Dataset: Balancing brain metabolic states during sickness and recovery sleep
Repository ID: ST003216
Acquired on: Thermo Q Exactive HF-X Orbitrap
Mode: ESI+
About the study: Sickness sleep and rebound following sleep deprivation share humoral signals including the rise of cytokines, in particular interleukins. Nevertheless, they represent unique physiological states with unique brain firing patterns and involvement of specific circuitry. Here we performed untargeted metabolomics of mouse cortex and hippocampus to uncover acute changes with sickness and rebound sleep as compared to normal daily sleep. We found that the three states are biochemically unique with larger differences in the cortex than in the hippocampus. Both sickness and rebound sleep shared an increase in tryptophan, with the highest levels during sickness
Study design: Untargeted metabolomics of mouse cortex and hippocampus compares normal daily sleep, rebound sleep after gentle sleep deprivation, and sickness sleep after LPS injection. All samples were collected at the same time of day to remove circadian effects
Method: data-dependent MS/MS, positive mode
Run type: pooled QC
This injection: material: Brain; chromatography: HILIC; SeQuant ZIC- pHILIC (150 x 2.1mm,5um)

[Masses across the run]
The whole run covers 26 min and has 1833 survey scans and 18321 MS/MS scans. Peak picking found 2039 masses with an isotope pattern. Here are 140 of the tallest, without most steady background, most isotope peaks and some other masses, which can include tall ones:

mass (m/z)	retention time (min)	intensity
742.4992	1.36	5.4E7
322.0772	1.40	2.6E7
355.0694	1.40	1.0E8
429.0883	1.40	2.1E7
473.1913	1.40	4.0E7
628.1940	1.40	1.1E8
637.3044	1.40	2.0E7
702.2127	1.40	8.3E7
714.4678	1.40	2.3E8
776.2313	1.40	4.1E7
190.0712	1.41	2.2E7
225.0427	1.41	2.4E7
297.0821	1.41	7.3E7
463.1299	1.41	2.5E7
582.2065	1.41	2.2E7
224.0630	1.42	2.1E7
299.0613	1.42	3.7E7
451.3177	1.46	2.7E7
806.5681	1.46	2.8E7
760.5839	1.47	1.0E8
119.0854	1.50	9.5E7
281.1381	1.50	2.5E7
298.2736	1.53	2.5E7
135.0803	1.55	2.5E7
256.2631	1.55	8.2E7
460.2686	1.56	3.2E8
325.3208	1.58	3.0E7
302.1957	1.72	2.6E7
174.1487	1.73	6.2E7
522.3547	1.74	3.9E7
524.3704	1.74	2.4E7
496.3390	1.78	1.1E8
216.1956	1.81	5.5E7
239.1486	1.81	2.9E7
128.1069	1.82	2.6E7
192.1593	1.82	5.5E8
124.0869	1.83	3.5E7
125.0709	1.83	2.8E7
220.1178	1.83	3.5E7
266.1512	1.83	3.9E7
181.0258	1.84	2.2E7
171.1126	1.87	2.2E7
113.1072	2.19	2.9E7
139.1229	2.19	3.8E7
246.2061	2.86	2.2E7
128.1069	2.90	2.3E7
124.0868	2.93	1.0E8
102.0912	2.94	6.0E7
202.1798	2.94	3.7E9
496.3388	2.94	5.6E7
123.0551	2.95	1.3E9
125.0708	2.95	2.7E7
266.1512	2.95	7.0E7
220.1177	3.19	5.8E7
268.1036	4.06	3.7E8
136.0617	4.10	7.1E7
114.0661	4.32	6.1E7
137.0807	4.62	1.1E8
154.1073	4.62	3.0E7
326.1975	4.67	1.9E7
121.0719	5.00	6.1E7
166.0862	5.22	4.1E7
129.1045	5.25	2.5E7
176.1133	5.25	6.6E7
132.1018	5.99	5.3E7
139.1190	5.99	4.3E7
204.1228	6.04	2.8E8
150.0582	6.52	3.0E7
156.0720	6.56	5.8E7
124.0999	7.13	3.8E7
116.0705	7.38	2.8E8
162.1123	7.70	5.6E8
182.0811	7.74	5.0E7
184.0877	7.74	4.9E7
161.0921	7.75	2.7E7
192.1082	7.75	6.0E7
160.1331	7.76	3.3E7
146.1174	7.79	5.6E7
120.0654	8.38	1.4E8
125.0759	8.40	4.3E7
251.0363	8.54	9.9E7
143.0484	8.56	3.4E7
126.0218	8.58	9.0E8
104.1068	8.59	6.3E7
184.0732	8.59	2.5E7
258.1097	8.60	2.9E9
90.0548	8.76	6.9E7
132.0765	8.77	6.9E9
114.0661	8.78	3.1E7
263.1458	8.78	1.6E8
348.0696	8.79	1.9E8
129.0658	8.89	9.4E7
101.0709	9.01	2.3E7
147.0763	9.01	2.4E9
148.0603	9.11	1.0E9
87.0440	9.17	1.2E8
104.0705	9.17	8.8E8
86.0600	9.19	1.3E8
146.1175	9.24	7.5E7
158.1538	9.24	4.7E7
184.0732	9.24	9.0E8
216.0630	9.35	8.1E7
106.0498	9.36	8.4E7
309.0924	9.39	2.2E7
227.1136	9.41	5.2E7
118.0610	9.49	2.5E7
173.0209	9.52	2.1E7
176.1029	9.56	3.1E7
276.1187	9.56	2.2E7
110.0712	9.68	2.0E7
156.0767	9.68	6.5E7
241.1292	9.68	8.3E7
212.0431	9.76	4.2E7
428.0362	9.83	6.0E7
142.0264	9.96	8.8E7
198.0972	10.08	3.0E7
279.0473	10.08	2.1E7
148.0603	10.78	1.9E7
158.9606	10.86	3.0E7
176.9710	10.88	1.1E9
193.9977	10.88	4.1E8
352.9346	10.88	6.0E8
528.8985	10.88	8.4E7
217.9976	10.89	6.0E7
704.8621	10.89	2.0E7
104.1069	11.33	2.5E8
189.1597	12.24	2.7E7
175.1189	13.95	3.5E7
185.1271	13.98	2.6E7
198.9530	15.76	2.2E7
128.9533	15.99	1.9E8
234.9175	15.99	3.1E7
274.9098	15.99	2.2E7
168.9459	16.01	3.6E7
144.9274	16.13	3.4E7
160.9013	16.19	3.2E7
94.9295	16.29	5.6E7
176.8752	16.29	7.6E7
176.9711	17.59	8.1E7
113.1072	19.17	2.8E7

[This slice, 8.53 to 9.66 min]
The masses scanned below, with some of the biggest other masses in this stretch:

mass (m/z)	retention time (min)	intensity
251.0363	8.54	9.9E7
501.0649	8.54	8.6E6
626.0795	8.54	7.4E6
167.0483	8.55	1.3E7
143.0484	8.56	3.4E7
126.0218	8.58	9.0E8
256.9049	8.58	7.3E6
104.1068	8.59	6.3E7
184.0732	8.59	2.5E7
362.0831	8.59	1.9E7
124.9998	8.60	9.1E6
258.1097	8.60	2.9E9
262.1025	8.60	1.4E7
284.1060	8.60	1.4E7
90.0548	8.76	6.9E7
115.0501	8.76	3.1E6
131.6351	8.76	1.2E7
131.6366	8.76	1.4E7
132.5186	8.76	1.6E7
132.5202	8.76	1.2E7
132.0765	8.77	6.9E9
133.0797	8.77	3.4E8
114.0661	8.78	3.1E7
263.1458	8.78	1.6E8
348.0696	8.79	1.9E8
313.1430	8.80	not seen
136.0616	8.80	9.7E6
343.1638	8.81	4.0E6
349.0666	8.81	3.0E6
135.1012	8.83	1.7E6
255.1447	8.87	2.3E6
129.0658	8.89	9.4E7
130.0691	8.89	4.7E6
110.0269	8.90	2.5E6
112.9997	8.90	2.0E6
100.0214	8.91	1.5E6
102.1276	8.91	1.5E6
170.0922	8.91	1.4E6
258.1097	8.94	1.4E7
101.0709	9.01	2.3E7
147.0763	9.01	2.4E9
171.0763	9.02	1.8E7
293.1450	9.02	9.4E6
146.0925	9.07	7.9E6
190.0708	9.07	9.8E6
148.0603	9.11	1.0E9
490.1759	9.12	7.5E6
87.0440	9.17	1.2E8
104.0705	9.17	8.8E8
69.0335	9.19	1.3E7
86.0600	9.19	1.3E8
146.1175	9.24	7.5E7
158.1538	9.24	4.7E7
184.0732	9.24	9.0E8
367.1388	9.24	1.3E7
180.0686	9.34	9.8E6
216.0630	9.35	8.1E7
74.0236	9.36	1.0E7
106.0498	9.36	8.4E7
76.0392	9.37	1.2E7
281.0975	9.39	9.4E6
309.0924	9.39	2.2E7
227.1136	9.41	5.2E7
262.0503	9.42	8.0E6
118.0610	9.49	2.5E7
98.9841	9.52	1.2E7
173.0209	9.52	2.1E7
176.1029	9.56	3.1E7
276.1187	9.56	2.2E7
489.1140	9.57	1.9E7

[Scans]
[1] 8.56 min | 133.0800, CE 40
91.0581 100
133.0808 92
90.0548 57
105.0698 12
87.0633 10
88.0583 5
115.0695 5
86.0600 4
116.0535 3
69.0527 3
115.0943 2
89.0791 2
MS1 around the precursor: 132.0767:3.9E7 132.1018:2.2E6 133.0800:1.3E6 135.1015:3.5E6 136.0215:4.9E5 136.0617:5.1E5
Ion formula C4H10N3O2+; adduct and structure open. What was isolated is the M+1 isotope of that ion.

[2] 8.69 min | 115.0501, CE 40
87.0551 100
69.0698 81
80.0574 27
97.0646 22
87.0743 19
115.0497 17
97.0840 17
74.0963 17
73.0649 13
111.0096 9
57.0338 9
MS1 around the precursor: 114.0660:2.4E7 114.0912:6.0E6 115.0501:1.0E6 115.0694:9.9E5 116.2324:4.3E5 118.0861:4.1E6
Likely formula C4H6N2O2 ([M+H]+, ion C4H7N2O2+).

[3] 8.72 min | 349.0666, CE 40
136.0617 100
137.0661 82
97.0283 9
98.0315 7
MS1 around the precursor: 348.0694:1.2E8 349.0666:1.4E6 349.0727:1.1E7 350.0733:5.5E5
Fragments with one fitting formula: 136.0617 C5H6N5+, 97.0283 C5H5O2+. The spectrum may be mixed.

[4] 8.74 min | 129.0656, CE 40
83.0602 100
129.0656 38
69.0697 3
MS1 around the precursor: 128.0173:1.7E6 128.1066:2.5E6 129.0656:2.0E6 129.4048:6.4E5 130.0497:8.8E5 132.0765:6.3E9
Likely formula C5H8N2O2 ([M+H]+, ion C5H9N2O2+). Confidence 0.76.
Peak formulas, by exact mass: 129.0656 precursor; 83.0602 C4H7N2+ (loss of CH2O2)

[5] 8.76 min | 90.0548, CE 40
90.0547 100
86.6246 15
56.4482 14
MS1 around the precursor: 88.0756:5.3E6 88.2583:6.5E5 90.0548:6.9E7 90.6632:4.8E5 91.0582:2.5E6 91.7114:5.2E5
Ion formula C3H8NO2+; adduct and structure open. May be an in-source fragment.

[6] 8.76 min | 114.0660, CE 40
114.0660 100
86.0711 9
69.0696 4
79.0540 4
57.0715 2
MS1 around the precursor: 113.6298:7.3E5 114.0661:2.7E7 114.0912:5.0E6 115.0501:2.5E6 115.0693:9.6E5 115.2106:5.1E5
Likely formula C4H7N3O ([M+H]+, ion C4H8N3O+).

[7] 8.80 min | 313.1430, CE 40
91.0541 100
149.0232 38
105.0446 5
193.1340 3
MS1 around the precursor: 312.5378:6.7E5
[M+H]+ of C19H20O4; probably Benzyl butyl phthalate, CCCCOC(=O)c1ccccc1C(=O)OCc1ccccc1 or a near isomer. Confidence 0.86. Likely class: Benzene and substituted derivatives.
Peak formulas, by exact mass: 149.0232 C8H5O3+; 91.0541 C7H7+

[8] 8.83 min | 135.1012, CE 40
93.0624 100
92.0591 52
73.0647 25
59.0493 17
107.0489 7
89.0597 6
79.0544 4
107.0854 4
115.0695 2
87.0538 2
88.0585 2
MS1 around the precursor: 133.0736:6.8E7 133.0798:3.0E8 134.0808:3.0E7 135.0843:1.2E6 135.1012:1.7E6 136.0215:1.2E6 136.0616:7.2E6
Ion formula C6H15O3+; adduct and structure open. This scan alone may not settle the call. Much of the strong signal is not assigned to this ion.

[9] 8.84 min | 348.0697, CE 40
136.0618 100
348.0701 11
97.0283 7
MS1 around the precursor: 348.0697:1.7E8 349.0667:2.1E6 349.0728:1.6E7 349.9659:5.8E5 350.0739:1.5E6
Likely adenosine 5'-monophosphate, Nc1ncnc2c1ncn2C1OC(COP(=O)(O)O)C(O)C1O (C10H14N5O7P, [M+H]+). Confidence 0.77.
Candidates for C10H14N5O7P [M+H]+, with the chance of each: 0.77 adenosine 5'-monophosphate, Nc1ncnc2c1ncn2C1OC(COP(=O)(O)O)C(O)C1O; 0.04 2'-Adenylic acid, Nc1ncnc2c1ncn2C1OC(CO)C(O)C1OP(=O)(O)O; 0.03 3'-AMP, Nc1ncnc2c1ncn2C1OC(CO)C(OP(=O)(O)O)C1O; 0.16 something else
Peak formulas, by exact mass: 348.0701 precursor; 136.0618 C5H6N5+ protonated adenine; 97.0283 C5H5O2+

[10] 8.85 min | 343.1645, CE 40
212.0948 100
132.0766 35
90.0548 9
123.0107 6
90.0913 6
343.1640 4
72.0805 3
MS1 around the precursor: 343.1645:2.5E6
Fragments with one fitting formula: 90.0913 C4H12NO+, 90.0548 C3H8NO2+.

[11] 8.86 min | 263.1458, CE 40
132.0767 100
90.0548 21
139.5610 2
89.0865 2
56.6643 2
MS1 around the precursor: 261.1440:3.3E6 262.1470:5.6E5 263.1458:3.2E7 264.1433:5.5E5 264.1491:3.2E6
Likely Creatine, CN(CC(=O)O)C(=N)N (C4H9N3O2, [2M+H]+). Another ion of the same compound would help confirm this. Confidence 0.80.
Peak formulas, by exact mass: 132.0767 C4H10N3O2+; 90.0548 C3H8NO2+

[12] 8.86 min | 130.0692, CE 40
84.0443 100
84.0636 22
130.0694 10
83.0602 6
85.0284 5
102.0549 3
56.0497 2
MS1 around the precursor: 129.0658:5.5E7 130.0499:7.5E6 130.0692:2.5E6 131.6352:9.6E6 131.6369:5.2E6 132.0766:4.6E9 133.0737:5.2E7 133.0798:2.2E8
Likely formula C5H8N2O2 ([M+H]+, ion C5H9N2O2+). What was isolated is the M+1 isotope of that ion. Confidence 0.77. The spectrum may be mixed.

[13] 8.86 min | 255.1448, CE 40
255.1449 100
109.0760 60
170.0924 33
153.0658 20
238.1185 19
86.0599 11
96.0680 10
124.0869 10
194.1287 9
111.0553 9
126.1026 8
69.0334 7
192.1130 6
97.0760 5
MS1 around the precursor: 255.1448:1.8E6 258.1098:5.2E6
Likely Homoanserine, Cn1cncc1CC(NC(=O)CCCN)C(=O)O (C11H18N4O3, [M+H]+). Confidence 0.74.
Candidates for C11H18N4O3 [M+H]+, with the chance of each: 0.74 Homoanserine, Cn1cncc1CC(NC(=O)CCCN)C(=O)O; 0.26 something else
Peak formulas, by exact mass: 255.1449 precursor; 238.1185 C11H16N3O3+ (loss of NH3); 194.1287 C10H16N3O+ (loss of CH3NO2); 192.1130 C10H14N3O+ (loss of CH5NO2); 170.0924 C7H12N3O2+ (piece *NC(Cc1cncn1C)C(=O)O); 153.0658 C7H9N2O2+ (piece *C(Cc1cncn1C)C(=O)O); 126.1026 C6H12N3+; 124.0869 C6H10N3+; 111.0553 C5H7N2O+; 109.0760 C6H9N2+; 97.0760 C5H9N2+ (piece *Cc1cncn1C); 86.0599 C4H8NO+ (piece *C(=O)CCCN); 69.0334 C4H5O+

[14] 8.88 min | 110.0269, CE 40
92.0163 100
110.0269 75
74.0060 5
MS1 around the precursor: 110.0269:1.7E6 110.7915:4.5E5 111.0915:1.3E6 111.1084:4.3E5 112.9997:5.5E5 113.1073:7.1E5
[M+H]+ of C2H7NO2S; best candidate, uncertain: Hypotaurine, NCCS(=O)O. Confidence 0.66.
Candidates for C2H7NO2S [M+H]+, with the chance of each: 0.66 Hypotaurine, NCCS(=O)O; 0.34 something else
Peak formulas, by exact mass: 110.0269 precursor; 92.0163 C2H6NOS+ (loss of H2O); 74.0060 C2H4NS+ (loss of 2 H2O)

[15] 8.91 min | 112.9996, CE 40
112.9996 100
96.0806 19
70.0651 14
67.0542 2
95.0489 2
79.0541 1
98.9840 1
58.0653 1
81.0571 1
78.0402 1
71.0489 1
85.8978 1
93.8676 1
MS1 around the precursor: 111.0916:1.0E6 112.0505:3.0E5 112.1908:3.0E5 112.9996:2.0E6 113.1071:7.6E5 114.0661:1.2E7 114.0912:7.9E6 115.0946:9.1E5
No confident match or formula.

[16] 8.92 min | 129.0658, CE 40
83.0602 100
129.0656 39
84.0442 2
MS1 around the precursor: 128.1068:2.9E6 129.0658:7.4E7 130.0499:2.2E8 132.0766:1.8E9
Likely formula C5H8N2O2 ([M+H]+, ion C5H9N2O2+). Confidence 0.83.
Peak formulas, by exact mass: 129.0656 precursor; 83.0602 C4H7N2+ (loss of CH2O2)

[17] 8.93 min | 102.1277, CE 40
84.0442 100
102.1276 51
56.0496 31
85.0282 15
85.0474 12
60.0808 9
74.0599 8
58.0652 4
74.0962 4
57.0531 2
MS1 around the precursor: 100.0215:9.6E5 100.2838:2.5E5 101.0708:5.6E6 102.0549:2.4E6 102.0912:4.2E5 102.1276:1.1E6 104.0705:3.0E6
Ion formula C6H16N+; adduct and structure open. Much of the strong signal is not assigned to this ion. The spectrum may be mixed.

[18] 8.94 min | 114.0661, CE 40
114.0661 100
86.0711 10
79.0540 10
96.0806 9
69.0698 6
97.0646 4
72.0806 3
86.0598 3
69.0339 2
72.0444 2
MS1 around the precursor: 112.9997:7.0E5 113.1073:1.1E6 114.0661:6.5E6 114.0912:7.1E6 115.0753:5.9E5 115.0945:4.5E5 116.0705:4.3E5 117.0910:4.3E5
Comes out with scan 11, and the two masses fit one molecule, C4H9N3O2, as [2M+H]+ there and [M+H-H2O]+ here. So this ion is probably C4H8N3O+.

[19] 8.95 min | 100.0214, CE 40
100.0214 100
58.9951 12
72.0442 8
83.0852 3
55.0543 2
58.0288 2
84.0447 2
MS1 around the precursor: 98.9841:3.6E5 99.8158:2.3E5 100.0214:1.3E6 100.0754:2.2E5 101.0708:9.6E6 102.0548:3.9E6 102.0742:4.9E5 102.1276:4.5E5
Ion formula C4H6NS+; adduct and structure open.

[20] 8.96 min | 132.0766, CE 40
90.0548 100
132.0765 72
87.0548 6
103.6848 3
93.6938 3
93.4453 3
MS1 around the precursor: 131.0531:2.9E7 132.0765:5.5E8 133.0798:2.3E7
Comes out with scan 11, and together they fit one molecule, C4H9N3O2, as [2M+H]+ there and [M+H]+ here. That would make the ion C4H10N3O2+.
Candidates for C4H9N3O2 [M+H]+, with the chance of each: 0.21 Creatine, CN(CC(=O)O)C(=N)N; 0.03 2-carbamimidamidopropanoic acid, CC(NC(=N)N)C(=O)O; 0.76 something else
Peak formulas, by exact mass: 132.0765 precursor; 90.0548 C3H8NO2+ (loss of CH2N2); 87.0548 C3H7N2O+ (loss of CH3NO)

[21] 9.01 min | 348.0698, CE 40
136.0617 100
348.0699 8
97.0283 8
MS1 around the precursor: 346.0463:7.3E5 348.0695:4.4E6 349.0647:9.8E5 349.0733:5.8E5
Likely adenosine 5'-monophosphate, Nc1ncnc2c1ncn2C1OC(COP(=O)(O)O)C(O)C1O (C10H14N5O7P, [M+H]+). Confidence 0.77.
Candidates for C10H14N5O7P [M+H]+, with the chance of each: 0.77 adenosine 5'-monophosphate, Nc1ncnc2c1ncn2C1OC(COP(=O)(O)O)C(O)C1O; 0.04 2'-Adenylic acid, Nc1ncnc2c1ncn2C1OC(CO)C(O)C1OP(=O)(O)O; 0.03 3'-AMP, Nc1ncnc2c1ncn2C1OC(CO)C(OP(=O)(O)O)C1O; 0.16 something else
Peak formulas, by exact mass: 348.0699 precursor; 136.0617 C5H6N5+ protonated adenine; 97.0283 C5H5O2+

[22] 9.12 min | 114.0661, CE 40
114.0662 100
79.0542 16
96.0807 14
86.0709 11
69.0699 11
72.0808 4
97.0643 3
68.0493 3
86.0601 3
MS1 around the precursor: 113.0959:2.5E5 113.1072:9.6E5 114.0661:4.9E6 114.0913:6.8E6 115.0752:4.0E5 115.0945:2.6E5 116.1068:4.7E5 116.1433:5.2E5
This mass peaks at the same time as that of scan 11, and together they fit one molecule, C4H9N3O2, as [2M+H]+ there and [M+H-H2O]+ here. The ion is then C4H8N3O+.

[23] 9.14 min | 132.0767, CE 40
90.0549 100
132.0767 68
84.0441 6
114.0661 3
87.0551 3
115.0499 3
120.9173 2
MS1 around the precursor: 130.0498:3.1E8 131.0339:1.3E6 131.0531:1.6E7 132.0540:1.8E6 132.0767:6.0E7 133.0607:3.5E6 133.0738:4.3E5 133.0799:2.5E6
This mass peaks at the same time as that of scan 11, and the two masses fit one molecule, C4H9N3O2, as [2M+H]+ there and [M+H]+ here. Likely Creatine, CN(CC(=O)O)C(=N)N (C4H9N3O2, [M+H]+). Confidence 0.85. Likely class: Carboxylic acids and derivatives.
Candidates for C4H9N3O2 [M+H]+, with the chance of each: 0.85 Creatine, CN(CC(=O)O)C(=N)N; 0.15 something else
Peak formulas, by exact mass: 132.0767 precursor; 90.0549 C3H8NO2+ (loss of CH2N2)

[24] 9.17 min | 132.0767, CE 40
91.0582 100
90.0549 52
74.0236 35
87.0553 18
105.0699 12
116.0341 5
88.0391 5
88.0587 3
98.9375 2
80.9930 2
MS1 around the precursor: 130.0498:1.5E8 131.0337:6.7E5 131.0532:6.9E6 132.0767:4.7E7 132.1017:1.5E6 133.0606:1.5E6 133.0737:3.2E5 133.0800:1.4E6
This mass peaks at the same time as that of scan 11, and the two masses fit one molecule, C4H9N3O2, as [2M+H]+ there and [M+H]+ here. That would make the ion C4H10N3O2+.

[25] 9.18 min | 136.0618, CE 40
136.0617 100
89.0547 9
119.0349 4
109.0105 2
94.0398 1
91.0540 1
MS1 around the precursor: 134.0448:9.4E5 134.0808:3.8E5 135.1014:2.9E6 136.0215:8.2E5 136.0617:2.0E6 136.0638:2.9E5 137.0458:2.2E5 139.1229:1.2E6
This mass peaks at the same time as that of scan 9, whose fragments include this mass, so it may be a piece formed before the scan. From this scan alone: Ion formula C5H6N5+; adduct and structure open. May be an in-source fragment.

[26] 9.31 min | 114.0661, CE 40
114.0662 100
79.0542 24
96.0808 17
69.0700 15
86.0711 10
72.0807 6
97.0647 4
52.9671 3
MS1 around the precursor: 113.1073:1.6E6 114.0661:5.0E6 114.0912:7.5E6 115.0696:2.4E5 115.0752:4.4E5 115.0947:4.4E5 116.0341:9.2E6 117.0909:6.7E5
This mass peaks at the same time as that of scan 11, and the two masses fit one molecule, C4H9N3O2, as [2M+H]+ there and [M+H-H2O]+ here. That would make the ion C4H8N3O+.

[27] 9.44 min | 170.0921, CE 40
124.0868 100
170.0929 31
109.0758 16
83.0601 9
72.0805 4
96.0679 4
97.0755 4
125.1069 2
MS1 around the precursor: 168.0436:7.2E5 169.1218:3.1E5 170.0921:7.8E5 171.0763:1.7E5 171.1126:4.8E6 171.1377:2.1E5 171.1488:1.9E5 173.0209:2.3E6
[M+H]+ of C7H11N3O2; probably 1-Methyl-L-histidine, Cn1cnc(CC(N)C(=O)O)c1 or a near isomer. Confidence 0.75.
Candidates for C7H11N3O2 [M+H]+, with the chance of each: 0.39 1-Methyl-L-histidine, Cn1cnc(CC(N)C(=O)O)c1; 0.04 3-methylhistidine, Cn1cncc1CC(N)C(=O)O; 0.57 something else
Peak formulas, by exact mass: 170.0929 precursor; 124.0868 C6H10N3+ (loss of CH2O2); 109.0758 C6H9N2+ (loss of CH3NO2); 83.0601 C4H7N2+ (loss of C3H5NO2); 72.0805 C4H10N+ (loss of C3H2N2O2)

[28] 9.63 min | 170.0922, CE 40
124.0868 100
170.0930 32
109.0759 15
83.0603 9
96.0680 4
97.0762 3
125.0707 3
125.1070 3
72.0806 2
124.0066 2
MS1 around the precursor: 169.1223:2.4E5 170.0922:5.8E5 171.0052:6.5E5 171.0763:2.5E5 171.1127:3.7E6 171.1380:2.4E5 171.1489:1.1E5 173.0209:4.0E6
[M+H]+ of C7H11N3O2; probably 1-Methyl-L-histidine, Cn1cnc(CC(N)C(=O)O)c1 or a near isomer. Confidence 0.75.
Candidates for C7H11N3O2 [M+H]+, with the chance of each: 0.39 1-Methyl-L-histidine, Cn1cnc(CC(N)C(=O)O)c1; 0.04 3-methylhistidine, Cn1cncc1CC(N)C(=O)O; 0.57 something else
Peak formulas, by exact mass: 170.0930 precursor; 124.0868 C6H10N3+ (loss of CH2O2); 109.0759 C6H9N2+ (loss of CH3NO2); 83.0603 C4H7N2+ (loss of C3H5NO2)

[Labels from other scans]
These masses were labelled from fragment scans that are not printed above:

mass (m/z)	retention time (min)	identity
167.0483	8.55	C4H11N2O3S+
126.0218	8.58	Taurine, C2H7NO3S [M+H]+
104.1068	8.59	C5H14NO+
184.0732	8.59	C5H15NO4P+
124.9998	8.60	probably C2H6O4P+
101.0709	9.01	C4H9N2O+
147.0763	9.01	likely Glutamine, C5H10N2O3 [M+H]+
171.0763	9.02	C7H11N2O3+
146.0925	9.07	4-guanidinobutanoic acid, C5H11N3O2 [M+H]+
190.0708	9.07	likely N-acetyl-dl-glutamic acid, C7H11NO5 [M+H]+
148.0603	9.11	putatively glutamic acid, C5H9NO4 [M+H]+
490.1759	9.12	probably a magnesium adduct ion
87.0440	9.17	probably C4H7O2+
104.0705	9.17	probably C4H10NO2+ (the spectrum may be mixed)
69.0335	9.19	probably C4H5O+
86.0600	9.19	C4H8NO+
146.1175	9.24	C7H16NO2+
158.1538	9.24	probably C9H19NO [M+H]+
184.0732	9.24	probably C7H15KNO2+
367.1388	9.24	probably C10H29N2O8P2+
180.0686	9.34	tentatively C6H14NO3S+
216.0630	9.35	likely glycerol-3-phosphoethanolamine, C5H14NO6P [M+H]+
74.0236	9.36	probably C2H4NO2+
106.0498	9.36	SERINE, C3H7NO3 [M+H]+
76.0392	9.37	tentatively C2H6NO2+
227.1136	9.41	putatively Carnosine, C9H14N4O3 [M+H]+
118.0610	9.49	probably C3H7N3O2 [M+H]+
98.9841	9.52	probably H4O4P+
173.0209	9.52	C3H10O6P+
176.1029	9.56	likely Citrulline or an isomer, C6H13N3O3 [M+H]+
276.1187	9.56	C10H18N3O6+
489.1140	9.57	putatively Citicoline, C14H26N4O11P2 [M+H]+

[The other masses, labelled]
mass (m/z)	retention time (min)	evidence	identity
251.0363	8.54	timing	probably [2M+H]+ of the molecule that gives 126.0218 (Taurine)
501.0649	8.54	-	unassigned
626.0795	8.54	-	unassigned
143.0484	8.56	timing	probably [M+NH4]+ of the molecule that gives 126.0218 (Taurine)
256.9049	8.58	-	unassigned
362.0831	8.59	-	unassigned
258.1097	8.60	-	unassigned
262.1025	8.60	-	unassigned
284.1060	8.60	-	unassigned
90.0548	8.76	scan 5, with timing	C3H8NO2+, probably an in-source fragment of the molecule that gives 132.0765 (likely Creatine)
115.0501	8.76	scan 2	probably C4H6N2O2 [M+H]+
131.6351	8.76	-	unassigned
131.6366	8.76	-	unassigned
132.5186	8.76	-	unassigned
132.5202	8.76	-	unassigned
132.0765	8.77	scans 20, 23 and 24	likely Creatine, C4H9N3O2 [M+H]+
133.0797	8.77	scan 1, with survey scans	probably an isotope peak of 132.0765
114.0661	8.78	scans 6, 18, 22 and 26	probably C4H7N3O [M+H]+
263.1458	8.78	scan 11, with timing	probably [2M+H]+ of the molecule that gives 132.0765 (likely Creatine)
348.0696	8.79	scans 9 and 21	likely adenosine 5'-monophosphate, C10H14N5O7P [M+H]+
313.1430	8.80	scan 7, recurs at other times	likely Benzyl butyl phthalate or an isomer, C19H20O4 [M+H]+, usually a lab contaminant (not in the survey scan, so doubtful) (perhaps background, or a peak's tail)
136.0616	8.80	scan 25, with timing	C5H6N5+, probably an in-source fragment of the molecule that gives 348.0696 (likely adenosine 5'-monophosphate)
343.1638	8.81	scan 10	unassigned
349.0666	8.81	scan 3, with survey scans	probably an isotope peak of 348.0696
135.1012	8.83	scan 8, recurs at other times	probably C6H15O3+ (the spectrum may be mixed) (perhaps background, or a peak's tail)
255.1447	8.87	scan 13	likely Homoanserine, C11H18N4O3 [M+H]+
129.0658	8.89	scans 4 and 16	probably C5H8N2O2 [M+H]+
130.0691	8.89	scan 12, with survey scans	probably an isotope peak of 129.0658
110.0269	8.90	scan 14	tentatively Hypotaurine, C2H7NO2S [M+H]+
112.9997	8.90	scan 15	unassigned
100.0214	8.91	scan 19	probably C4H6NS+
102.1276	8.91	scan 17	probably C6H16N+ (the spectrum may be mixed)
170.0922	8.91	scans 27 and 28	likely 1-Methyl-L-histidine or an isomer, C7H11N3O2 [M+H]+
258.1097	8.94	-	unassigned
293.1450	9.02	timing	probably [2M+H]+ of the molecule that gives 147.0763 (likely Glutamine)
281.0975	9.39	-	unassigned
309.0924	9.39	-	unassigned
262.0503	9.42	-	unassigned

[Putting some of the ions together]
- At 8.58 min, 3 masses probably come from one molecule, Taurine (C2H7NO3S): 126.0218 [M+H]+, 143.0484 [M+NH4]+ and 251.0363 [2M+H]+.
- At 8.77 min, 3 masses probably come from one molecule, likely Creatine (C4H9N3O2): 132.0765 [M+H]+, 263.1458 [2M+H]+ and 90.0548 fragment.
- At 8.79 min, 2 masses probably come from one molecule, likely adenosine 5'-monophosphate (C10H14N5O7P): 348.0696 [M+H]+ and 136.0616 fragment.
- At 9.01 min, 2 masses probably come from one molecule, likely Glutamine (C5H10N2O3): 147.0763 [M+H]+ and 293.1450 [2M+H]+.